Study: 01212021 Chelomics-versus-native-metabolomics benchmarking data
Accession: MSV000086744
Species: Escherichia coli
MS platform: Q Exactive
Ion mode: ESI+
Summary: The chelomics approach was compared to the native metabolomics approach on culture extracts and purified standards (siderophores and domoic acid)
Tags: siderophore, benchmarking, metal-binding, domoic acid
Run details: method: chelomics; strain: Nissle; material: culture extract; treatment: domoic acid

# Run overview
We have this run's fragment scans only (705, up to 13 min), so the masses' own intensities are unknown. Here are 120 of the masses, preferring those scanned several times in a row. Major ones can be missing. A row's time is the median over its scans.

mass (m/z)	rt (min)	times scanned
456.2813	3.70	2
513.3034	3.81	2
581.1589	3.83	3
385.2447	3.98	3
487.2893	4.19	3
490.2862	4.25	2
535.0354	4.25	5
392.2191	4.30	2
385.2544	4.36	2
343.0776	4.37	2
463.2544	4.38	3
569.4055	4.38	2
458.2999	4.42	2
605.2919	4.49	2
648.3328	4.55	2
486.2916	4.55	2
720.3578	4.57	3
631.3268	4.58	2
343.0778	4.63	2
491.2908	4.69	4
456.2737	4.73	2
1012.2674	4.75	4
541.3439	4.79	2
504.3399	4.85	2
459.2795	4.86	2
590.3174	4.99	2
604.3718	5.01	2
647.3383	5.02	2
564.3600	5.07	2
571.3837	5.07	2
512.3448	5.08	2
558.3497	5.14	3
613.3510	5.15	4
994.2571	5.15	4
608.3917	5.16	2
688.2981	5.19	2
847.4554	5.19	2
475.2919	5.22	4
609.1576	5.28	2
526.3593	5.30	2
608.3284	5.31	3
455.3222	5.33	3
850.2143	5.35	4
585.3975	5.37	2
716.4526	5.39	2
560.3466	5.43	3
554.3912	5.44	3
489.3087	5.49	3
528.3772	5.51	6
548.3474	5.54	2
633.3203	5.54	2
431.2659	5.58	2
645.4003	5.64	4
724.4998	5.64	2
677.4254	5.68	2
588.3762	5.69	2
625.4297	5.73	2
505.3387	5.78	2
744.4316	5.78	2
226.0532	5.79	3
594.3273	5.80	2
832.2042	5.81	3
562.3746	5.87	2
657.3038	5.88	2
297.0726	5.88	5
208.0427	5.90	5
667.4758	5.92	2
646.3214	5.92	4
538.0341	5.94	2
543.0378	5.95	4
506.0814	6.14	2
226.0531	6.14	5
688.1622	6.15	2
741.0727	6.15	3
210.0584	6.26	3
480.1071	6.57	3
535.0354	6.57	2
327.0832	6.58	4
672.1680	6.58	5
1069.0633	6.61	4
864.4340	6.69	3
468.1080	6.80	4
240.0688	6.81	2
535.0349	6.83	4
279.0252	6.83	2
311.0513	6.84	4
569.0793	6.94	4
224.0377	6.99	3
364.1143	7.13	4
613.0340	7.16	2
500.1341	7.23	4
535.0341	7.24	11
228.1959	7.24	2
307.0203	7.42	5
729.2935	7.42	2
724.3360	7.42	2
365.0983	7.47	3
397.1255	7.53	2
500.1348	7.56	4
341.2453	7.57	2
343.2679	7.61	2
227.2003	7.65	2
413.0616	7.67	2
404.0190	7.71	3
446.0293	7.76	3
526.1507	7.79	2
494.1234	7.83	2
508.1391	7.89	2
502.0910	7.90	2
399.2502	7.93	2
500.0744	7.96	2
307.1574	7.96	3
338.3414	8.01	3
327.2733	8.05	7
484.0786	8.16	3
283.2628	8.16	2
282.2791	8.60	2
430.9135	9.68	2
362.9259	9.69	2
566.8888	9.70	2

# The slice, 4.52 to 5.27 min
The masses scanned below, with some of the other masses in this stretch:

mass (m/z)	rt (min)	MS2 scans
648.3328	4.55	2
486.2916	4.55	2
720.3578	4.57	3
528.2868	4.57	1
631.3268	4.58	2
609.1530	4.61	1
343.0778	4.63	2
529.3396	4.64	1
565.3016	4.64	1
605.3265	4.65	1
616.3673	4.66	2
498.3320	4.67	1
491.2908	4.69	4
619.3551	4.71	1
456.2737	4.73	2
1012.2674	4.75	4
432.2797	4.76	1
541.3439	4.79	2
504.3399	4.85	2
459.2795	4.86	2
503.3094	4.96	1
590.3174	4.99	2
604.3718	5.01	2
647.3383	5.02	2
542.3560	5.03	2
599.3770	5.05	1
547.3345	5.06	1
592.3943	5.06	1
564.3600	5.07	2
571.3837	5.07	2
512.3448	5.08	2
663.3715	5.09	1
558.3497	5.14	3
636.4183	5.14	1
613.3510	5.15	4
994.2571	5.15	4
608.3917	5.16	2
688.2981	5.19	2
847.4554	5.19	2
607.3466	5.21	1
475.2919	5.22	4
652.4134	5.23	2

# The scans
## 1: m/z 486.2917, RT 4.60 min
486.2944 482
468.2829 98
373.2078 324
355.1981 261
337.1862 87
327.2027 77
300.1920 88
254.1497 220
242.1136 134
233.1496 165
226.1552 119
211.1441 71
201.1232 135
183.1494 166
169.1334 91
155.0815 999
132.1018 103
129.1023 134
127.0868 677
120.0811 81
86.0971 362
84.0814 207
C22H40N5O7+; most likely C22H39N5O7 as [M+H]+. No structure assigned. Estimated probability 0.74.
Peaks: 486.2944 = precursor; 468.2829 = C22H38N5O6+ loss of H2O; 373.2078 = C16H29N4O6+; 355.1981 = C16H27N4O5+; 337.1862 = C16H25N4O4+; 327.2027 = C15H27N4O4+; 300.1920 = C14H26N3O4+; 254.1497 = C12H20N3O3+; 242.1136 = C10H16N3O4+; 233.1496 = C10H21N2O4+; 226.1552 = C11H20N3O2+; 211.1441 = C11H19N2O2+; 201.1232 = C9H17N2O3+; 183.1494 = C10H19N2O+; 169.1334 = C9H17N2O+; 155.0815 = C7H11N2O2+; 132.1018 = C6H14NO2+; 129.1023 = C6H13N2O+; 127.0868 = C6H11N2O+; 120.0811 = C8H10N+; 86.0971 = C5H12N+; 84.0814 = C5H10N+

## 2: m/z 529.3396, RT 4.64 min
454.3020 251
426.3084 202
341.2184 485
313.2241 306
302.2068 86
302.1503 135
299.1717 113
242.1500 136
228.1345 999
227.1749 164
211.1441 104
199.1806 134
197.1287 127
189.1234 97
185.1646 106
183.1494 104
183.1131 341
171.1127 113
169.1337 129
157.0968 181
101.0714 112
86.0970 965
Fragments with one fitting formula: 101.0714 C4H9N2O+, 86.0970 C5H12N+. Possible markers: 86.0970 (leucine or isoleucine immonium).

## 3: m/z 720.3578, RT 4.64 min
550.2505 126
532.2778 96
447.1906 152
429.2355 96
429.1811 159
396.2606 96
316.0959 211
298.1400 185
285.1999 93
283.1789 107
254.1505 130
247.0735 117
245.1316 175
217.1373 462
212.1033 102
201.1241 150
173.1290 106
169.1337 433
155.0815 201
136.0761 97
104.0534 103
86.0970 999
C33H50N7O11+; most likely C33H49N7O11 as [M+H]+. No structure assigned. A better scan would help confirm this. Estimated probability 0.85.
Peaks: 298.1400 = C13H20N3O5+; 254.1505 = C12H20N3O3+; 247.0735 = C13H7N6+; 212.1033 = C9H14N3O3+; 201.1241 = C9H17N2O3+; 173.1290 = C8H17N2O2+; 169.1337 = C9H17N2O+; 155.0815 = C7H11N2O2+; 136.0761 = C8H10NO+; 86.0970 = C5H12N+

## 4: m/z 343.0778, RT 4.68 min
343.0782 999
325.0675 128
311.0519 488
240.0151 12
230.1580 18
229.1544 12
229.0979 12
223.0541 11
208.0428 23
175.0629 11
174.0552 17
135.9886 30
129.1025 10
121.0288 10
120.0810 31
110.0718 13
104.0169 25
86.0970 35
C14H19N2O4S2+; most likely C14H18N2O4S2 as [M+H]+. No structure assigned. Estimated probability 0.72.
Peaks: 343.0782 = precursor; 325.0675 = C14H17N2O3S2+ loss of H2O; 311.0519 = C13H15N2O3S2+ loss of CH4O; 208.0428 = C10H10NO2S+; 135.9886 = C3H6NOS2+; 120.0810 = C8H10N+; 104.0169 = C3H6NOS+; 86.0970 = C5H12N+

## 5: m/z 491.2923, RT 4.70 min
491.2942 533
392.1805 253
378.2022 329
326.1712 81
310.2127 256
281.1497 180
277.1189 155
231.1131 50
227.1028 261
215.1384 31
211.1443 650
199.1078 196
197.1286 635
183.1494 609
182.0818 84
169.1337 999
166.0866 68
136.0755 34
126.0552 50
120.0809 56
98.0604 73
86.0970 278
Fragments with one fitting formula: 120.0809 C8H10N+, 98.0604 C5H8NO+, 86.0970 C5H12N+. Possible markers: 86.0970 (leucine or isoleucine immonium).

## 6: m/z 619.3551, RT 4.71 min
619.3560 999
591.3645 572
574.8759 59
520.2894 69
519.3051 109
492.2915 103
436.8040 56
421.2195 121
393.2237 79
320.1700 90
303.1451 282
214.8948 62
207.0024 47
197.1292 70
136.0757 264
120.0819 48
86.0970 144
Fragments with one fitting formula: 120.0819 C8H10N+, 86.0970 C5H12N+. Possible markers: 86.0970 (leucine or isoleucine immonium).

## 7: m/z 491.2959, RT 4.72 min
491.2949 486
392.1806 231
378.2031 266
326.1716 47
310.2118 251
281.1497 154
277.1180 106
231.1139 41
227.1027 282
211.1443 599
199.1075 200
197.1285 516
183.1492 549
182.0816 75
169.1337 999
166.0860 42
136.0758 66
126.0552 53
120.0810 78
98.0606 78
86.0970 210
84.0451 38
Fragments with one fitting formula: 120.0810 C8H10N+, 98.0606 C5H8NO+, 86.0970 C5H12N+. Possible markers: 86.0970 (leucine or isoleucine immonium). Formula candidates: C23H43N2O9+, score 0.30.

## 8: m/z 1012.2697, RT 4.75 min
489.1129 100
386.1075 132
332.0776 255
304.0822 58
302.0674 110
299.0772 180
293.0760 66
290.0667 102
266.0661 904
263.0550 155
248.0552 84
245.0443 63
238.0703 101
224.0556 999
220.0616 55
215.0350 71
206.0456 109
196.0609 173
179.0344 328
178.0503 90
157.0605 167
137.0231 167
Tentatively O=C(NC(COC(=O)C(COC(=O)C(CO)NC(=O)c1cc(C2OC(CO)C(O)C(O)C2O)cc(O)c1O)NC(=O)c1cc(C2OC(CO)C(O)C(O)C2O)cc(O)c1O)C(=O)O)c1cccc(O)c1O or a related isomer (C42H49N3O26, [M+H]+). Estimated probability 0.51.
Peaks: 386.1075 = C16H20NO10+; 332.0776 = C16H14NO7+; 304.0822 = C15H14NO6+; 302.0674 = C15H12NO6+; 299.0772 = C13H15O8+; 293.0760 = C13H13N2O6+; 290.0667 = C14H12NO6+; 266.0661 = C12H12NO6+; 263.0550 = C13H11O6+; 248.0552 = C12H10NO5+; 245.0443 = C13H9O5+; 238.0703 = C11H12NO5+; 224.0556 = C10H10NO5+; 220.0616 = C11H10NO4+; 215.0350 = C12H7O4+; 206.0456 = C10H8NO4+; 196.0609 = C9H10NO4+; 179.0344 = C9H7O4+; 178.0503 = C9H8NO3+; 157.0605 = C6H9N2O3+; 137.0231 = C7H5O3+

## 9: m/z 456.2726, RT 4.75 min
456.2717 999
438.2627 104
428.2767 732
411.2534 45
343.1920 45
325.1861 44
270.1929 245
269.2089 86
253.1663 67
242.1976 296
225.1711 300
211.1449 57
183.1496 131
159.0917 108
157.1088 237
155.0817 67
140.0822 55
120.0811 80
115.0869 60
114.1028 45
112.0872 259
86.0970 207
Neutral losses: H2O to 438.2627. Fragments with one fitting formula: 159.0917 C10H11N2+, 120.0811 C8H10N+, 115.0869 C5H11N2O+, 86.0970 C5H12N+. Possible markers: 86.0970 (leucine or isoleucine immonium). Formula candidates: C23H34N7O3+, score 0.12.

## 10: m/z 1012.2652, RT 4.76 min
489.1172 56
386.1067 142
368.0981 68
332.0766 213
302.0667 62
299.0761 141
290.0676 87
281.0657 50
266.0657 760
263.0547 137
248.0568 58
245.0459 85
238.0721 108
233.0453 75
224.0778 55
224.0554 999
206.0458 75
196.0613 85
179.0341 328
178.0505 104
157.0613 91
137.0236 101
Tentatively O=C(NC(COC(=O)C(COC(=O)C(CO)NC(=O)c1cc(C2OC(CO)C(O)C(O)C2O)cc(O)c1O)NC(=O)c1cc(C2OC(CO)C(O)C(O)C2O)cc(O)c1O)C(=O)O)c1cccc(O)c1O or a related isomer (C42H49N3O26, [M+H]+). Estimated probability 0.50.
Peaks: 368.0981 = C16H18NO9+; 332.0766 = C16H14NO7+; 302.0667 = C15H12NO6+; 299.0761 = C13H15O8+; 290.0676 = C14H12NO6+; 281.0657 = C13H13O7+; 266.0657 = C12H12NO6+; 263.0547 = C13H11O6+; 248.0568 = C12H10NO5+; 245.0459 = C13H9O5+; 238.0721 = C11H12NO5+; 233.0453 = C12H9O5+; 224.0778 = C7H14NO7+; 224.0554 = C10H10NO5+; 206.0458 = C10H8NO4+; 196.0613 = C9H10NO4+; 179.0341 = C9H7O4+; 178.0505 = C9H8NO3+; 157.0613 = C6H9N2O3+; 137.0236 = C7H5O3+

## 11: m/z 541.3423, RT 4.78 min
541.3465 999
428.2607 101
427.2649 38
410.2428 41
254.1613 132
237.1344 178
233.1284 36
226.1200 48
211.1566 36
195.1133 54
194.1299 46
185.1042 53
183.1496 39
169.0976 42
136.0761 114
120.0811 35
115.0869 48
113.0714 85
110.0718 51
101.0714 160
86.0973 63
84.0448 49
Fragments with one fitting formula: 136.0761 C8H10NO+, 120.0811 C8H10N+, 115.0869 C5H11N2O+, 113.0714 C5H9N2O+, 101.0714 C4H9N2O+, 86.0973 C5H12N+, 84.0448 C4H6NO+. Possible markers: 136.0761 (tyrosine immonium), 120.0811 (phenylalanine immonium), 86.0973 (leucine or isoleucine immonium).

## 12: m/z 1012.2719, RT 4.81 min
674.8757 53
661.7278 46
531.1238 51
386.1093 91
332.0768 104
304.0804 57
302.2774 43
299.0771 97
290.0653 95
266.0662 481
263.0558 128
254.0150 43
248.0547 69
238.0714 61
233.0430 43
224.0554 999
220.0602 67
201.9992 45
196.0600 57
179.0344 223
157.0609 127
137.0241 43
C42H50N3O26+; most likely C42H49N3O26 as [M+H]+. No structure assigned. Estimated probability 0.76.
Peaks: 386.1093 = C16H20NO10+; 332.0768 = C16H14NO7+; 299.0771 = C13H15O8+; 290.0653 = C14H12NO6+; 266.0662 = C12H12NO6+; 263.0558 = C13H11O6+; 254.0150 = C6H8NO10+; 248.0547 = C12H10NO5+; 238.0714 = C11H12NO5+; 224.0554 = C10H10NO5+; 220.0602 = C11H10NO4+; 201.9992 = C6H4NO7+; 196.0600 = C9H10NO4+; 179.0344 = C9H7O4+; 157.0609 = C6H9N2O3+; 137.0241 = C7H5O3+

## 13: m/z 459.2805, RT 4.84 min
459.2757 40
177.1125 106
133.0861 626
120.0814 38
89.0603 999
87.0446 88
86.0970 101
Fragments with one fitting formula: 89.0603 C4H9O2+, 87.0446 C4H7O2+, 86.0970 C5H12N+. Possible markers: 89.0603 (polyethylene glycol unit).

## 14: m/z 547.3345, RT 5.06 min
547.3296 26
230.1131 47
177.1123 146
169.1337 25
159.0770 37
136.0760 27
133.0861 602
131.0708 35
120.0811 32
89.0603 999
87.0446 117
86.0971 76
Likely dodecaethylene glycol, OCCOCCOCCOCCOCCOCCOCCOCCOCCOCCOCCOCCO (C24H50O13, [M+H]+). Estimated probability 0.82. Class: Organooxygen compounds.
Possible structures for C24H50O13 [M+H]+ (probability): 82% dodecaethylene glycol, OCCOCCOCCOCCOCCOCCOCCOCCOCCOCCOCCOCCO; 18% other
Peaks: 547.3296 = precursor; 177.1123 = C8H17O4+ (*CCOCCOCCOCCO); 133.0861 = C6H13O3+ (*CCOCCOCCO); 89.0603 = C4H9O2+ (*CCOCCO); 87.0446 = C4H7O2+

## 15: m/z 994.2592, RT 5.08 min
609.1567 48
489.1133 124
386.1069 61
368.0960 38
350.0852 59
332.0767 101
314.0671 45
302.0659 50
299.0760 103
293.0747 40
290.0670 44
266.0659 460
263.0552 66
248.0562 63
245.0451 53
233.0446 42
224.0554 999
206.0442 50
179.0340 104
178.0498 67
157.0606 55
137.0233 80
Tentatively diglucosyl-enterobactin, O=C(NC1COC(=O)C(NC(=O)c2cc(C3OC(CO)C(O)C(O)C3O)cc(O)c2O)COC(=O)C(NC(=O)c2cc(C3OC(CO)C(O)C(O)C3O)cc(O)c2O)COC1=O)c1cccc(O)c1O or a related isomer (C42H47N3O25, [M+H]+). Estimated probability 0.51.
Possible structures for C42H47N3O25 [M+H]+ (probability): 21% diglucosyl-enterobactin, O=C(NC1COC(=O)C(NC(=O)c2cc(C3OC(CO)C(O)C(O)C3O)cc(O)c2O)COC(=O)C(NC(=O)c2cc(C3OC(CO)C(O)C(O)C3O)cc(O)c2O)COC1=O)c1cccc(O)c1O; 79% other
Peaks: 609.1567 = C26H29N2O15+; 332.0767 = C16H14NO7+; 314.0671 = C16H12NO6+; 302.0659 = C15H12NO6+; 299.0760 = C13H15O8+; 290.0670 = C14H12NO6+; 266.0659 = C12H12NO6+; 263.0552 = C13H11O6+; 248.0562 = C12H10NO5+; 245.0451 = C13H9O5+; 233.0446 = C12H9O5+; 224.0554 = C10H10NO5+; 206.0442 = C10H8NO4+; 179.0340 = C9H7O4+; 178.0498 = C9H8NO3+; 157.0606 = C6H9N2O3+; 137.0233 = C7H5O3+

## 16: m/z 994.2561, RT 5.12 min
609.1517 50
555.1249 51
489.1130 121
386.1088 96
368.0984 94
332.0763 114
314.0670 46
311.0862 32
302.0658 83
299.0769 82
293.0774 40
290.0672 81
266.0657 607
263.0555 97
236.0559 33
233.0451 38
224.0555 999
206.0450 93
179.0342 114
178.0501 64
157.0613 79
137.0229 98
Tentatively diglucosyl-enterobactin, O=C(NC1COC(=O)C(NC(=O)c2cc(C3OC(CO)C(O)C(O)C3O)cc(O)c2O)COC(=O)C(NC(=O)c2cc(C3OC(CO)C(O)C(O)C3O)cc(O)c2O)COC1=O)c1cccc(O)c1O or a related isomer (C42H47N3O25, [M+H]+). Estimated probability 0.51.
Possible structures for C42H47N3O25 [M+H]+ (probability): 21% diglucosyl-enterobactin, O=C(NC1COC(=O)C(NC(=O)c2cc(C3OC(CO)C(O)C(O)C3O)cc(O)c2O)COC(=O)C(NC(=O)c2cc(C3OC(CO)C(O)C(O)C3O)cc(O)c2O)COC1=O)c1cccc(O)c1O; 79% other
Peaks: 555.1249 = C26H23N2O12+; 386.1088 = C16H20NO10+; 368.0984 = C16H18NO9+; 332.0763 = C16H14NO7+; 314.0670 = C16H12NO6+; 302.0658 = C15H12NO6+; 299.0769 = C13H15O8+; 290.0672 = C14H12NO6+; 266.0657 = C12H12NO6+; 263.0555 = C13H11O6+; 224.0555 = C10H10NO5+; 206.0450 = C10H8NO4+; 179.0342 = C9H7O4+; 178.0501 = C9H8NO3+; 157.0613 = C6H9N2O3+; 137.0229 = C7H5O3+

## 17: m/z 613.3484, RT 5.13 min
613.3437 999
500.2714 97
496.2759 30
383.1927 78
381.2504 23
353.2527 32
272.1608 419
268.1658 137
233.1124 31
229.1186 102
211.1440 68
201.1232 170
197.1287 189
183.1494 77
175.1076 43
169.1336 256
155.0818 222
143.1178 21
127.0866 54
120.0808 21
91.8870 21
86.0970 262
Fragments with one fitting formula: 120.0808 C8H10N+, 86.0970 C5H12N+. Possible markers: 86.0970 (leucine or isoleucine immonium).

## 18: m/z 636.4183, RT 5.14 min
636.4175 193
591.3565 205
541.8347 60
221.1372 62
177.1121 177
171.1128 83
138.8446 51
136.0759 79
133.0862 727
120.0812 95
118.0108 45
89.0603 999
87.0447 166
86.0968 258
Best ion formula, uncertain: C28H62NO14+. Estimated probability 0.60.
Peaks: 636.4175 = precursor; 177.1121 = C8H17O4+; 133.0862 = C6H13O3+; 89.0603 = C4H9O2+; 87.0447 = C4H7O2+

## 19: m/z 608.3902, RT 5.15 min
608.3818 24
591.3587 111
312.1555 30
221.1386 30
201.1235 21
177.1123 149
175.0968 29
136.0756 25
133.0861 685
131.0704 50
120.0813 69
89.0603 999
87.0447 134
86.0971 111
Fragments with one fitting formula: 120.0813 C8H10N+, 89.0603 C4H9O2+, 87.0447 C4H7O2+, 86.0971 C5H12N+. Possible markers: 89.0603 (polyethylene glycol unit). Formula candidates: C32H54N3O8+, score 0.37.

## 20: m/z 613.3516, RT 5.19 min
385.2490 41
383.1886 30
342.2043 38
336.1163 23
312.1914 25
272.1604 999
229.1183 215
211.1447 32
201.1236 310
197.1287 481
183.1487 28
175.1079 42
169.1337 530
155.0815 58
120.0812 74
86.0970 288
C28H49N6O9+; most likely C28H48N6O9 as [M+H]+. No structure assigned. A better scan would help confirm this. Estimated probability 0.72.
Peaks: 385.2490 = C23H33N2O3+; 272.1604 = C12H22N3O4+; 229.1183 = C10H17N2O4+; 201.1236 = C9H17N2O3+; 197.1287 = C10H17N2O2+; 175.1079 = C7H15N2O3+; 169.1337 = C9H17N2O+; 155.0815 = C7H11N2O2+; 120.0812 = C8H10N+; 86.0970 = C5H12N+

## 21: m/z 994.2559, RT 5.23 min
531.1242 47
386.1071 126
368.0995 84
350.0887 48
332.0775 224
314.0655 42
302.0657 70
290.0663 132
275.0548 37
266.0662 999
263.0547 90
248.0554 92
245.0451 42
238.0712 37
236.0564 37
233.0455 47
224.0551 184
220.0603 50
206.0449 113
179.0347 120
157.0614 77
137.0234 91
Tentatively diglucosyl-enterobactin, O=C(NC1COC(=O)C(NC(=O)c2cc(C3OC(CO)C(O)C(O)C3O)cc(O)c2O)COC(=O)C(NC(=O)c2cc(C3OC(CO)C(O)C(O)C3O)cc(O)c2O)COC1=O)c1cccc(O)c1O or a related isomer (C42H47N3O25, [M+H]+). Estimated probability 0.52.
Possible structures for C42H47N3O25 [M+H]+ (probability): 13% diglucosyl-enterobactin, O=C(NC1COC(=O)C(NC(=O)c2cc(C3OC(CO)C(O)C(O)C3O)cc(O)c2O)COC(=O)C(NC(=O)c2cc(C3OC(CO)C(O)C(O)C3O)cc(O)c2O)COC1=O)c1cccc(O)c1O; 87% other
Peaks: 368.0995 = C16H18NO9+; 350.0887 = C16H16NO8+; 332.0775 = C16H14NO7+; 314.0655 = C16H12NO6+; 302.0657 = C15H12NO6+; 290.0663 = C14H12NO6+; 266.0662 = C12H12NO6+; 263.0547 = C13H11O6+; 248.0554 = C12H10NO5+; 245.0451 = C13H9O5+; 233.0455 = C12H9O5+; 224.0551 = C10H10NO5+; 220.0603 = C11H10NO4+; 206.0449 = C10H8NO4+; 179.0347 = C9H7O4+; 157.0614 = C6H9N2O3+; 137.0234 = C7H5O3+

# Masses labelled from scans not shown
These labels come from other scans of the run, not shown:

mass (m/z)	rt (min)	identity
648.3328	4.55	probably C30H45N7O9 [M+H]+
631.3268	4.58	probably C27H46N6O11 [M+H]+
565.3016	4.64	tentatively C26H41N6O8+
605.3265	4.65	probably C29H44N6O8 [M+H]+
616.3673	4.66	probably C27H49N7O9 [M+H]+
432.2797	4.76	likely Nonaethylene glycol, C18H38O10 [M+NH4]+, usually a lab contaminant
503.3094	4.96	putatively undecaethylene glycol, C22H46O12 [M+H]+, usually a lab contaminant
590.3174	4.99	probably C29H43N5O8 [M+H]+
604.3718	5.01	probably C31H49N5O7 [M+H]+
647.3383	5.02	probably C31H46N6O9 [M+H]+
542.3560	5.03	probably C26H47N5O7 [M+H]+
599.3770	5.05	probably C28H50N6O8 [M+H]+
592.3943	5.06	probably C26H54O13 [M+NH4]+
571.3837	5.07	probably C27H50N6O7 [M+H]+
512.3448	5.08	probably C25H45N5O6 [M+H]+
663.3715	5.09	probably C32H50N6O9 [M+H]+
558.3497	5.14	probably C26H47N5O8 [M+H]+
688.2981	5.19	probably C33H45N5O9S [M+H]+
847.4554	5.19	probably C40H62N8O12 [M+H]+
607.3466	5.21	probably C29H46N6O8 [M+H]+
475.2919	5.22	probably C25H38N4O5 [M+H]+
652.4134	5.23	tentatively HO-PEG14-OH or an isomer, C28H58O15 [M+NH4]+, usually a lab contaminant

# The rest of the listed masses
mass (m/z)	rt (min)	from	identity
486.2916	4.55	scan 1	probably C22H39N5O7 [M+H]+
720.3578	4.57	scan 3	probably C33H49N7O11 [M+H]+
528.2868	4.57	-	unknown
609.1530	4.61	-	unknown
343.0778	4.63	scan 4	probably C14H18N2O4S2 [M+H]+
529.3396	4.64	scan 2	unknown
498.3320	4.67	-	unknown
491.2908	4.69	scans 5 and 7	unknown
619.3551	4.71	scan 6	unknown
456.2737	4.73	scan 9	unknown
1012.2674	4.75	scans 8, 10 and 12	tentatively O=C(NC(COC(=O)C(COC(=O)C(CO)NC(=O)c1cc(C2OC(CO)C(O)C(O)C2O)cc(O)c1O)NC(=O)c1cc(C2OC(CO)C(O)C(O)C2O)cc(O)c1O)C(=O)O)c1cccc(O)c1O or an isomer, C42H49N3O26 [M+H]+
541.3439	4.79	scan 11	unknown
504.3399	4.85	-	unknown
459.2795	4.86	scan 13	unknown
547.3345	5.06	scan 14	likely dodecaethylene glycol, C24H50O13 [M+H]+, usually a lab contaminant
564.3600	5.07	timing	probably [M+NH4]+ of the molecule that gives 547.3345 (likely dodecaethylene glycol), usually a lab contaminant
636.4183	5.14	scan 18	tentatively C28H62NO14+
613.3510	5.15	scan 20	probably C28H48N6O9 [M+H]+
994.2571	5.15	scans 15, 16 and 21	tentatively diglucosyl-enterobactin or an isomer, C42H47N3O25 [M+H]+
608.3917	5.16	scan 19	unknown

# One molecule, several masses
- At 5.06 min, 2 masses probably come from one molecule, likely dodecaethylene glycol (C24H50O13), usually a lab contaminant: 547.3345 [M+H]+ and 564.3600 [M+NH4]+.